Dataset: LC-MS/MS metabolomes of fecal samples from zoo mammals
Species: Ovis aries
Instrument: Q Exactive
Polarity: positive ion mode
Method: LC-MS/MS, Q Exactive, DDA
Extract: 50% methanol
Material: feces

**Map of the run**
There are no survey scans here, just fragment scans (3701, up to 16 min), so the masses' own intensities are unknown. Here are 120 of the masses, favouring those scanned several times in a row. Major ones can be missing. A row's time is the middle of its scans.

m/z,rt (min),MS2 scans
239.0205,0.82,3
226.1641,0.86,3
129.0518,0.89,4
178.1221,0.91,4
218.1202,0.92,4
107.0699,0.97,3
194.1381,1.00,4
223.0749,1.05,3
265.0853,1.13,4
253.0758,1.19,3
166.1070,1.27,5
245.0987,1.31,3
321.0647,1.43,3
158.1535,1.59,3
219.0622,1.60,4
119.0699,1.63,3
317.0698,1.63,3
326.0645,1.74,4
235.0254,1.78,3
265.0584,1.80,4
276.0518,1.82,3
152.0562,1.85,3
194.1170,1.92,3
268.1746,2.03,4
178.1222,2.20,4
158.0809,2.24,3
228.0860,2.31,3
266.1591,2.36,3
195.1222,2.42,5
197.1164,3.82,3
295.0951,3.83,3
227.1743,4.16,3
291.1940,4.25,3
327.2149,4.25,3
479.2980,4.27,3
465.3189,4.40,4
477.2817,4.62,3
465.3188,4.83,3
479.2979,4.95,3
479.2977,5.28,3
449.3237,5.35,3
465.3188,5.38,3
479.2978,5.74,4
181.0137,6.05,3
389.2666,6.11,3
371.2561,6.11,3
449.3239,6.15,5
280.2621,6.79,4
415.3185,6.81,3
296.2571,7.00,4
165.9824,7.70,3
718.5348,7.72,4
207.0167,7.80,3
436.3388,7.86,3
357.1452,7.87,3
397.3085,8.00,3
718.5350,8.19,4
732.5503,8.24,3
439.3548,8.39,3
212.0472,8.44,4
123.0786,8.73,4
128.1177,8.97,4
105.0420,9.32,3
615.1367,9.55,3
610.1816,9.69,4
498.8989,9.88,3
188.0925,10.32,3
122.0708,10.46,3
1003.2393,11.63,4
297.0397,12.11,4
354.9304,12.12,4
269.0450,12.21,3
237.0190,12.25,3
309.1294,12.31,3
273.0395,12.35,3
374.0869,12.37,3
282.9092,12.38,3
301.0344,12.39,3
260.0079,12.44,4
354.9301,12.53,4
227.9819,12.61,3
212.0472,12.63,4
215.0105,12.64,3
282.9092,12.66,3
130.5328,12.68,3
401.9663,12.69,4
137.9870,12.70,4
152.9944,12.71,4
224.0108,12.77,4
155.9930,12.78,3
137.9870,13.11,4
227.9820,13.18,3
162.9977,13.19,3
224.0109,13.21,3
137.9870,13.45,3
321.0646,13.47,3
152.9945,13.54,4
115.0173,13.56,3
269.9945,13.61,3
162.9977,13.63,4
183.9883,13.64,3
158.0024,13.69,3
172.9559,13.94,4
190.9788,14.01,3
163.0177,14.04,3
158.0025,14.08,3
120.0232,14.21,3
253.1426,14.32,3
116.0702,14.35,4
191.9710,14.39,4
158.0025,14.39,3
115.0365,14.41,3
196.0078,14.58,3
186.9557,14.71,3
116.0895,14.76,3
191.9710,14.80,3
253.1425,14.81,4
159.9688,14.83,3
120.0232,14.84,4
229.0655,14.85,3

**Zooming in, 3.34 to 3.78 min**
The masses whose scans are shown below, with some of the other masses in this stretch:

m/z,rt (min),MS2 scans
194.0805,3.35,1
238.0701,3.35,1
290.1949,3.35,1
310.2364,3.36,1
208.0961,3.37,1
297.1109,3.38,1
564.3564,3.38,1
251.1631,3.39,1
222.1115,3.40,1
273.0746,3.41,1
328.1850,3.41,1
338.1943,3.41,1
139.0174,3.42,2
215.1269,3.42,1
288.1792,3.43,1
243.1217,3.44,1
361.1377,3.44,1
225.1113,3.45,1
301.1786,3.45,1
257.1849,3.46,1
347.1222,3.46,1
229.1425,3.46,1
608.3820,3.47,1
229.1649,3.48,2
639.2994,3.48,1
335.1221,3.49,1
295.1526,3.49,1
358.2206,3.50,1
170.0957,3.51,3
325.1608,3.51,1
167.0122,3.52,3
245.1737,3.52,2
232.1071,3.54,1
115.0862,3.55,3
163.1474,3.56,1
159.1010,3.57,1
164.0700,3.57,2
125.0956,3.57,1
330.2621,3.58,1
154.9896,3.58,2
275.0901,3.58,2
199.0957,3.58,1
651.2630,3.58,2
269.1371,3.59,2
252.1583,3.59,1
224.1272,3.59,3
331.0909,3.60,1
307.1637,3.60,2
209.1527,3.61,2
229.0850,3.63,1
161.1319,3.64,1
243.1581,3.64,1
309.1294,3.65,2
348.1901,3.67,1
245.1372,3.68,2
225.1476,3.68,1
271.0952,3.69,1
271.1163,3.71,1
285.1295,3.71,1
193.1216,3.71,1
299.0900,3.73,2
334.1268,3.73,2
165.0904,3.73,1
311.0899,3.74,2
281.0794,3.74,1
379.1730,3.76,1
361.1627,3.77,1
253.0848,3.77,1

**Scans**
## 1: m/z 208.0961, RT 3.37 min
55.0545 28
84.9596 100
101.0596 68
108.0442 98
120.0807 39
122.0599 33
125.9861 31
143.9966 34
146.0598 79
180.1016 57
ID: The ion is C11H14NO3+. A better scan would help confirm this. Estimated probability 0.97.
Possible structures for C11H15NO4 [M+H-H2O]+ (probability): 5-[2-formyl-5-(hydroxymethyl)pyrrol-1-yl]pentanoic acid, O=Cc1ccc(CO)n1CCCCC(=O)O (in silico), p=12%; something else, p=88%
Fragment ions: 55.0545 C4H7+; 101.0596 C5H9O2+; 108.0442 C6H6NO+; 120.0807 C8H10N+; 122.0599 C7H8NO+; 146.0598 C9H8NO+; 180.1016 C10H14NO2+

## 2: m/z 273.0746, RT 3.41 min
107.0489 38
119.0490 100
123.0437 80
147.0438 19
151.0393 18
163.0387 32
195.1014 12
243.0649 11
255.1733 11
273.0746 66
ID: C15H13O5+; most likely C15H12O5 as [M+H]+. No structure assigned. Estimated probability 0.79.
Fragment ions: 107.0489 C7H7O+; 119.0490 C8H7O+; 123.0437 C7H7O2+; 147.0438 C9H7O2+; 151.0393 C8H7O3+; 163.0387 C9H7O3+; 243.0649 C14H11O4+; 273.0746 precursor

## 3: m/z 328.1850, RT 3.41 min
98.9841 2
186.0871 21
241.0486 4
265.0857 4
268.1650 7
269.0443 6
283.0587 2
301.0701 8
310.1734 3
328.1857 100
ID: Tentative composition C15H26N3O5+. A better scan would help confirm this.

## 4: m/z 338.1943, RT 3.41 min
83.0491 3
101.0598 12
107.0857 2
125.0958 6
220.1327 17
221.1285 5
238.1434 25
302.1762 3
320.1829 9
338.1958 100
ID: The ion is C18H28NO5+. Estimated probability 0.98.
Possible structures for C18H27NO5 [M+H]+ (probability): Neosarranicine, CC=C(C)C(=O)OC1CCN2CCC(COC(=O)C(=CC)CO)C12, p=11%; 3,6-tigloyloxy-7-hydroxytropane, CC=C(C)C(=O)OC1CC2C(O)C(OC(=O)C(C)=CC)C(C1)N2C, p=5%; something else, p=84%
Fragment ions: 83.0491 C5H7O+; 101.0598 C5H9O2+; 107.0857 C8H11+; 125.0958 C8H13O+; 220.1327 C13H18NO2+; 238.1434 C13H20NO3+; 338.1958 precursor

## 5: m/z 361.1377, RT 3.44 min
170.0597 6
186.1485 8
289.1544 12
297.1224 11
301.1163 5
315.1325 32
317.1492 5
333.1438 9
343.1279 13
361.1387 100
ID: C18H21N2O6+; most likely C18H20N2O6 as [M+H]+. No structure assigned. Estimated probability 0.80.
Fragment ions: 170.0597 C11H8NO+; 289.1544 C16H21N2O3+; 297.1224 C17H17N2O3+; 315.1325 C17H19N2O4+; 317.1492 C17H21N2O4+; 333.1438 C17H21N2O5+; 343.1279 C18H19N2O5+; 361.1387 precursor

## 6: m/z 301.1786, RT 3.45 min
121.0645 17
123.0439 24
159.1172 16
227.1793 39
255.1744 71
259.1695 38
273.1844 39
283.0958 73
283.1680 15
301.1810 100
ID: The ion is C19H25O3+. Estimated probability 0.99.
Fragment ions: 121.0645 C8H9O+; 123.0439 C7H7O2+; 159.1172 C12H15+; 227.1793 C17H23+; 255.1744 C18H23O+; 259.1695 C17H23O2+; 273.1844 C18H25O2+; 283.1680 C19H23O2+; 301.1810 precursor

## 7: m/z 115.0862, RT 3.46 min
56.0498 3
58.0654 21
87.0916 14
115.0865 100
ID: [M+H]+ of C5H10N2O; best candidate, uncertain: 1,3-Dimethyl-2-imidazolidinone, CN1CCN(C)C1=O. Estimated probability 0.68.
Possible structures for C5H10N2O [M+H]+ (probability): 1,3-Dimethyl-2-imidazolidinone, CN1CCN(C)C1=O, p=68%; 1-methylpiperazin-2-one, CN1CCNCC1=O, p=7%; something else, p=25%
Fragment ions: 56.0498 C3H6N+; 58.0654 C3H8N+; 87.0916 C4H11N2+; 115.0865 precursor

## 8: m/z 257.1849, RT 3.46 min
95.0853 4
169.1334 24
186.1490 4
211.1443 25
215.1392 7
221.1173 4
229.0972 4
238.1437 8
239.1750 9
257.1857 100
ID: The ion is C13H25N2O3+. Estimated probability 0.95.
Fragment ions: 95.0853 C7H11+; 169.1334 C9H17N2O+; 186.1490 C10H20NO2+; 211.1443 C11H19N2O2+; 215.1392 C10H19N2O3+; 239.1750 C13H23N2O2+; 257.1857 precursor

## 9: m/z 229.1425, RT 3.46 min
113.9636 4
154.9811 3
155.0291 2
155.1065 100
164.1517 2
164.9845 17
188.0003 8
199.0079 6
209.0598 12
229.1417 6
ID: Tentative composition C12H21O4+. Another ion of the same compound would help confirm this. Estimated probability 0.88.
Fragment ions: 155.1065 C9H15O2+; 229.1417 precursor

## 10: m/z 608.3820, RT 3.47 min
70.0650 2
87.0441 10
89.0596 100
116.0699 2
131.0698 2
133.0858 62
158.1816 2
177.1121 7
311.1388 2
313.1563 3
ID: HO-PEG13-OH, OCCOCCOCCOCCOCCOCCOCCOCCOCCOCCOCCOCCOCCO; C26H54O14, [M+NH4]+. No standard was run. Estimated probability 0.97.
Possible structures for C26H54O14 [M+NH4]+ (probability): HO-PEG13-OH, OCCOCCOCCOCCOCCOCCOCCOCCOCCOCCOCCOCCOCCO, p=97%; something else, p=3%
Fragment ions: 87.0441 C4H7O2+; 89.0596 C4H9O2+ from *CCOCCO; 133.0858 C6H13O3+ from *CCOCCOCCO; 177.1121 C8H17O4+ from *CCOCCOCCOCCO

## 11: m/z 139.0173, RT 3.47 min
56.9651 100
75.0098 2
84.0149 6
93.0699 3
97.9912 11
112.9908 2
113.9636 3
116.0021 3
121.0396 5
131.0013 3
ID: Probably not a sample metabolite as such: calcium adduct ion, CaC4H7N2O+. Estimated probability 0.92.

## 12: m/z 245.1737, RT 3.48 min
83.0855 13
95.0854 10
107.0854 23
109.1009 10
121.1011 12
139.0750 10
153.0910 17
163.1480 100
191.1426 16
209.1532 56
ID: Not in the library, but it fragments like 3-hydroxylauric acid (CCCCCCCCCC(O)CC(=O)O) offset by +27.9949 = +CO. Likely C13H24O4, observed as [M+H]+. Treat the relationship as a lead only.
Fragment ions: 83.0855 C6H11+; 95.0854 C7H11+; 107.0854 C8H11+; 109.1009 C8H13+; 121.1011 C9H13+; 163.1480 C12H19+; 191.1426 C13H19O+; 209.1532 C13H21O2+

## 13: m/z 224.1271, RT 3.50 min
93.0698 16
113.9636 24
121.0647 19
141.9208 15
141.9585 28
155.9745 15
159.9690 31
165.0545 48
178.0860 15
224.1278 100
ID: The ion is C12H18NO3+. A better scan would help confirm this.

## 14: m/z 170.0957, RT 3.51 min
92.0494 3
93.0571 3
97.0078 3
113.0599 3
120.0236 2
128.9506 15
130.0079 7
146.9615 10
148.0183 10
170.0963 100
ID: Tentative composition C12H12N+. A better scan would help confirm this.

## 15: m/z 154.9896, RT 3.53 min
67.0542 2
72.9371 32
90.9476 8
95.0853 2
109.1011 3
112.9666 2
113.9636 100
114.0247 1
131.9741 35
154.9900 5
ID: Reads as inorganic or metal-containing ion. Estimated probability 0.80.

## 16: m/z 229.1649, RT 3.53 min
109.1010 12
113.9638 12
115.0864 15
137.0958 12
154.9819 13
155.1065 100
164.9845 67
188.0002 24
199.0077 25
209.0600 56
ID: Tentative composition C10H21N4O2+. The call may need more than this one scan.

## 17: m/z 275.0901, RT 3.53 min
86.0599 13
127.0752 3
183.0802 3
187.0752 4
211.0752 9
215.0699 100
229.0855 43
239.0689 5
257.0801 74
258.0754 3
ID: C15H15O5+; most likely C15H14O5 as [M+H]+. No structure assigned. Estimated probability 0.87.
Fragment ions: 187.0752 C12H11O2+; 211.0752 C14H11O2+; 215.0699 C13H11O3+; 229.0855 C14H13O3+; 257.0801 C15H13O4+

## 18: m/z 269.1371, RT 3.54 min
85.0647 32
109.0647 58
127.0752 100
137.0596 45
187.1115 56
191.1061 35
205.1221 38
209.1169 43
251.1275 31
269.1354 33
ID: The ion is C14H21O5+. Estimated probability 0.99.
Fragment ions: 85.0647 C5H9O+; 109.0647 C7H9O+; 127.0752 C7H11O2+; 137.0596 C8H9O2+; 187.1115 C13H15O+; 191.1061 C12H15O2+; 205.1221 C13H17O2+; 209.1169 C12H17O3+; 251.1275 C14H19O4+; 269.1354 precursor

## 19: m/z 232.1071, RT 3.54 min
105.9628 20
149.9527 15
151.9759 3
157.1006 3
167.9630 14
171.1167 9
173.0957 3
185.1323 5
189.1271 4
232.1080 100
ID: Small ions: 157.1006 C12H13+. Formula: undetermined. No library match.

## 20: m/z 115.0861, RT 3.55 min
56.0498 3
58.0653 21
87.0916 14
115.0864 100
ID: [M+H]+ of C5H10N2O; best candidate, uncertain: 1,3-Dimethyl-2-imidazolidinone, CN1CCN(C)C1=O. Estimated probability 0.68.
Possible structures for C5H10N2O [M+H]+ (probability): 1,3-Dimethyl-2-imidazolidinone, CN1CCN(C)C1=O, p=68%; 1-methylpiperazin-2-one, CN1CCNCC1=O, p=7%; something else, p=25%
Fragment ions: 56.0498 C3H6N+; 58.0653 C3H8N+; 87.0916 C4H11N2+; 115.0864 precursor

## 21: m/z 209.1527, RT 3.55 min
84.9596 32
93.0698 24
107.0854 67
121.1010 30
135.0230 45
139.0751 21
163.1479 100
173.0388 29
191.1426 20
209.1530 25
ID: The ion is C13H21O2+. Estimated probability 1.00.
Fragment ions: 93.0698 C7H9+; 107.0854 C8H11+; 121.1010 C9H13+; 139.0751 C8H11O2+; 163.1479 C12H19+; 191.1426 C13H19O+; 209.1530 precursor

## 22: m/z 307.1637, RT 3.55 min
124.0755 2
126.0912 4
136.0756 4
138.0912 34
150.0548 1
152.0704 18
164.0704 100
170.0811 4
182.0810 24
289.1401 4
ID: The ion is C16H23N2O4+. Estimated probability 0.99.
Fragment ions: 126.0912 C7H12NO+; 138.0912 C8H12NO+; 152.0704 C8H10NO2+; 164.0704 C9H10NO2+; 170.0811 C8H12NO3+; 182.0810 C9H12NO3+

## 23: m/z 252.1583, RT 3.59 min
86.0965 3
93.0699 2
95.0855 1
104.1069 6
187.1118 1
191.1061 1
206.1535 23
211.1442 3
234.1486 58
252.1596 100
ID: C14H22NO3+; most likely C14H21NO3 as [M+H]+. No structure assigned. Estimated probability 0.88.
Possible structures for C14H21NO3 [M+H]+ (probability): CC(C)CC(NCCc1ccc(O)cc1)C(=O)O, p=10%; 8-(5-hydroxy-6-methyl-2-pyridinyl)octanoic acid, Cc1nc(CCCCCCCC(=O)O)ccc1O, p=6%; 2-[(2-hydroxy-2-phenylethyl)amino]-4-methylpentanoic acid, CC(C)CC(NCC(O)c1ccccc1)C(=O)O, p=5%; something else, p=79%
Fragment ions: 86.0965 C5H12N+; 104.1069 C5H14NO+; 206.1535 C13H20NO+; 234.1486 C14H20NO2+; 252.1596 precursor

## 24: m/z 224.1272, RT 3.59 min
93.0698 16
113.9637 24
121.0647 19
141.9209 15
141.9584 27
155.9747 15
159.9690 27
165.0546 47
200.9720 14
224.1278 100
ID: The ion is C12H18NO3+. A better scan would help confirm this.

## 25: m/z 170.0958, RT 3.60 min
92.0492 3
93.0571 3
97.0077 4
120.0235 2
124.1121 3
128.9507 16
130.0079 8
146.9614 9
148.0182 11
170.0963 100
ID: Tentative composition C12H12N+.

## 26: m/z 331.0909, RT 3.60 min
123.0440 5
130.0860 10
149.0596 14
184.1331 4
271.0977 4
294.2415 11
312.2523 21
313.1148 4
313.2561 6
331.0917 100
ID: Small ions: 130.0860 C6H12NO2+, 123.0440 C7H7O2+. Formula: undetermined. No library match.

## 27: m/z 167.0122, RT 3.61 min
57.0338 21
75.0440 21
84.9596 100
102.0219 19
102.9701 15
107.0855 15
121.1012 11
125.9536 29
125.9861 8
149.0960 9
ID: Reads as inorganic or metal-containing ion. A better scan would help confirm this. Estimated probability 0.78.

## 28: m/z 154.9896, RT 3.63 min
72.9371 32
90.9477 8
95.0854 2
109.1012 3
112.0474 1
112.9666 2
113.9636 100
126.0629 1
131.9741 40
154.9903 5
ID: Reads as inorganic or metal-containing ion. Estimated probability 0.80.

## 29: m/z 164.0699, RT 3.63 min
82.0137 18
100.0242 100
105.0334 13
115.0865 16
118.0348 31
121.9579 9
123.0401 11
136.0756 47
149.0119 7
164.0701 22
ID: The ion is C9H10NO2+. Another ion of the same compound would help confirm this. Some main peaks are unassigned, so the spectrum may be mixed.

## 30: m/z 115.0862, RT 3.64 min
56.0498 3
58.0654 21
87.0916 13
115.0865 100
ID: [M+H]+ of C5H10N2O; best candidate, uncertain: 1,3-Dimethyl-2-imidazolidinone, CN1CCN(C)C1=O. Estimated probability 0.68.
Possible structures for C5H10N2O [M+H]+ (probability): 1,3-Dimethyl-2-imidazolidinone, CN1CCN(C)C1=O, p=68%; 1-methylpiperazin-2-one, CN1CCNCC1=O, p=7%; something else, p=25%
Fragment ions: 56.0498 C3H6N+; 58.0654 C3H8N+; 87.0916 C4H11N2+; 115.0865 precursor

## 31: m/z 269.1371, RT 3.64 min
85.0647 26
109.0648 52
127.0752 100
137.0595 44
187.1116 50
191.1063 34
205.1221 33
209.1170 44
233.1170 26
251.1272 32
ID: The ion is C14H21O5+. Estimated probability 0.99.
Fragment ions: 85.0647 C5H9O+; 109.0648 C7H9O+; 127.0752 C7H11O2+; 137.0595 C8H9O2+; 187.1116 C13H15O+; 191.1063 C12H15O2+; 205.1221 C13H17O2+; 209.1170 C12H17O3+; 233.1170 C14H17O3+; 251.1272 C14H19O4+

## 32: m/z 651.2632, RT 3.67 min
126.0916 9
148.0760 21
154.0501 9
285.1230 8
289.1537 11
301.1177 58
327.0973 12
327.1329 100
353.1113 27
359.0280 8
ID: Small ions: 154.0501 C7H8NO3+, 126.0916 C7H12NO+. Formula: undetermined. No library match.

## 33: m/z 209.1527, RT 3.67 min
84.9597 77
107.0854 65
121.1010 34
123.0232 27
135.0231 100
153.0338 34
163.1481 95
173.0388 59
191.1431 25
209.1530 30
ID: The ion is C13H21O2+. Estimated probability 1.00.
Fragment ions: 107.0854 C8H11+; 121.1010 C9H13+; 163.1481 C12H19+; 191.1431 C13H19O+; 209.1530 precursor

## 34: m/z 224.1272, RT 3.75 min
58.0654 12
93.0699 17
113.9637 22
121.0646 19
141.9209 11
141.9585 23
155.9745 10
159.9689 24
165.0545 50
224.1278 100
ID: Tentative composition C12H18NO3+. The call may need more than this one scan.

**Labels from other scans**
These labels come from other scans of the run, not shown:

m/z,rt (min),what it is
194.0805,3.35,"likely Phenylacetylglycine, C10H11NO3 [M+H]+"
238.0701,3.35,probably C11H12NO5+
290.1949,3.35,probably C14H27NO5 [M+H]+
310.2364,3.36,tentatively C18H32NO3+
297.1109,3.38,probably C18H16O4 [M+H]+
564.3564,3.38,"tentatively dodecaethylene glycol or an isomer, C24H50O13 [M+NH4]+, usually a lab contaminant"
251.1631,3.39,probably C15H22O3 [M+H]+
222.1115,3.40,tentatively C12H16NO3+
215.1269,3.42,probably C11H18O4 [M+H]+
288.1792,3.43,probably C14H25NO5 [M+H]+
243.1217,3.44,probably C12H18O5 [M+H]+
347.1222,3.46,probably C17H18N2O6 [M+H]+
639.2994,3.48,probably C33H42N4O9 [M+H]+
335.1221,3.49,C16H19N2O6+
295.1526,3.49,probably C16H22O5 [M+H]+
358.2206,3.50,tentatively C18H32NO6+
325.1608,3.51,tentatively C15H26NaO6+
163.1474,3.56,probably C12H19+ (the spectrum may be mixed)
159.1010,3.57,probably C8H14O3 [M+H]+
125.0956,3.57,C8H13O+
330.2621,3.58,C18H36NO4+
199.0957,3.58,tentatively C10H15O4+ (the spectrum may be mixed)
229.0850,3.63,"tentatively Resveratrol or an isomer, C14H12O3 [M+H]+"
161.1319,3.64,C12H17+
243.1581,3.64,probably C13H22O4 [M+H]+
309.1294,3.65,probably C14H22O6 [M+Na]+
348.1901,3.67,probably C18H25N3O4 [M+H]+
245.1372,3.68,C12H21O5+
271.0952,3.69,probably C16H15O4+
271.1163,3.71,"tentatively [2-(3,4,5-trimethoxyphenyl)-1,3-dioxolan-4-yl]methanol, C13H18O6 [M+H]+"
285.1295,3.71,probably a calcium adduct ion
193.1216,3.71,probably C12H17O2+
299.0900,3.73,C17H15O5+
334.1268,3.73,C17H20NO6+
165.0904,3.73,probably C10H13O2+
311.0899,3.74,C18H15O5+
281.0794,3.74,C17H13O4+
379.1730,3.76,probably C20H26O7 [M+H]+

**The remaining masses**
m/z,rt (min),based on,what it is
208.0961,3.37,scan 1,probably C11H14NO3+
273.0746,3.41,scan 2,probably C15H12O5 [M+H]+
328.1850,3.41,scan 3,tentatively C15H26N3O5+
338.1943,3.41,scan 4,C18H28NO5+
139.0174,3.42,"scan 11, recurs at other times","probably a calcium adduct ion (perhaps background, or a peak's tail)"
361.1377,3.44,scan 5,probably C18H20N2O6 [M+H]+
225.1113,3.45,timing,probably [M+H-H2O]+ of the molecule that gives 243.1217 (C12H18O5)
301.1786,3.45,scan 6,C19H25O3+
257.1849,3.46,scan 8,C13H25N2O3+
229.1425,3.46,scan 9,tentatively C12H21O4+
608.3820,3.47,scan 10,"HO-PEG13-OH, C26H54O14 [M+NH4]+, usually a lab contaminant"
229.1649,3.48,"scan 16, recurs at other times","tentatively C10H21N4O2+ (perhaps background, or a peak's tail)"
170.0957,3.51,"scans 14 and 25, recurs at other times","tentatively C12H12N+ (perhaps background, or a peak's tail)"
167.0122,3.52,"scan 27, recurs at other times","probably an inorganic or metal-containing ion (perhaps background, or a peak's tail)"
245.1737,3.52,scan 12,probably C13H24O4 [M+H]+
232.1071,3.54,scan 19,unknown
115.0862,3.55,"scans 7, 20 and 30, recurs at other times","tentatively 1,3-Dimethyl-2-imidazolidinone, C5H10N2O [M+H]+ (perhaps background, or a peak's tail)"
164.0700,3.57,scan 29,probably C9H10NO2+ (the spectrum may be mixed)
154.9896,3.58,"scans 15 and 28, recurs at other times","probably an inorganic or metal-containing ion (perhaps background, or a peak's tail)"
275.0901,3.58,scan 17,probably C15H14O5 [M+H]+
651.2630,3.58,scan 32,unknown
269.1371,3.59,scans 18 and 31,C14H21O5+
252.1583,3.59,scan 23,probably C14H21NO3 [M+H]+
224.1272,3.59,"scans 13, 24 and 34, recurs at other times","probably C12H18NO3+ (perhaps background, or a peak's tail)"
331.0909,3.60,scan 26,unknown
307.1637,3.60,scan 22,C16H23N2O4+
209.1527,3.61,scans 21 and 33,C13H21O2+
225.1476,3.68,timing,probably [M+H-H2O]+ of the molecule that gives 243.1581 (C13H22O4)
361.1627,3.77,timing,probably [M+H-H2O]+ of the molecule that gives 379.1730 (C20H26O7)
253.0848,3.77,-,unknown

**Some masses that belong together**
- At 3.44 min, 2 masses probably come from one molecule, C12H18O5: 243.1217 [M+H]+ and 225.1113 [M+H-H2O]+.
- At 3.64 min, 2 masses probably come from one molecule, C13H22O4: 243.1581 [M+H]+ and 225.1476 [M+H-H2O]+.
- At 3.76 min, 2 masses probably come from one molecule, C20H26O7: 379.1730 [M+H]+ and 361.1627 [M+H-H2O]+.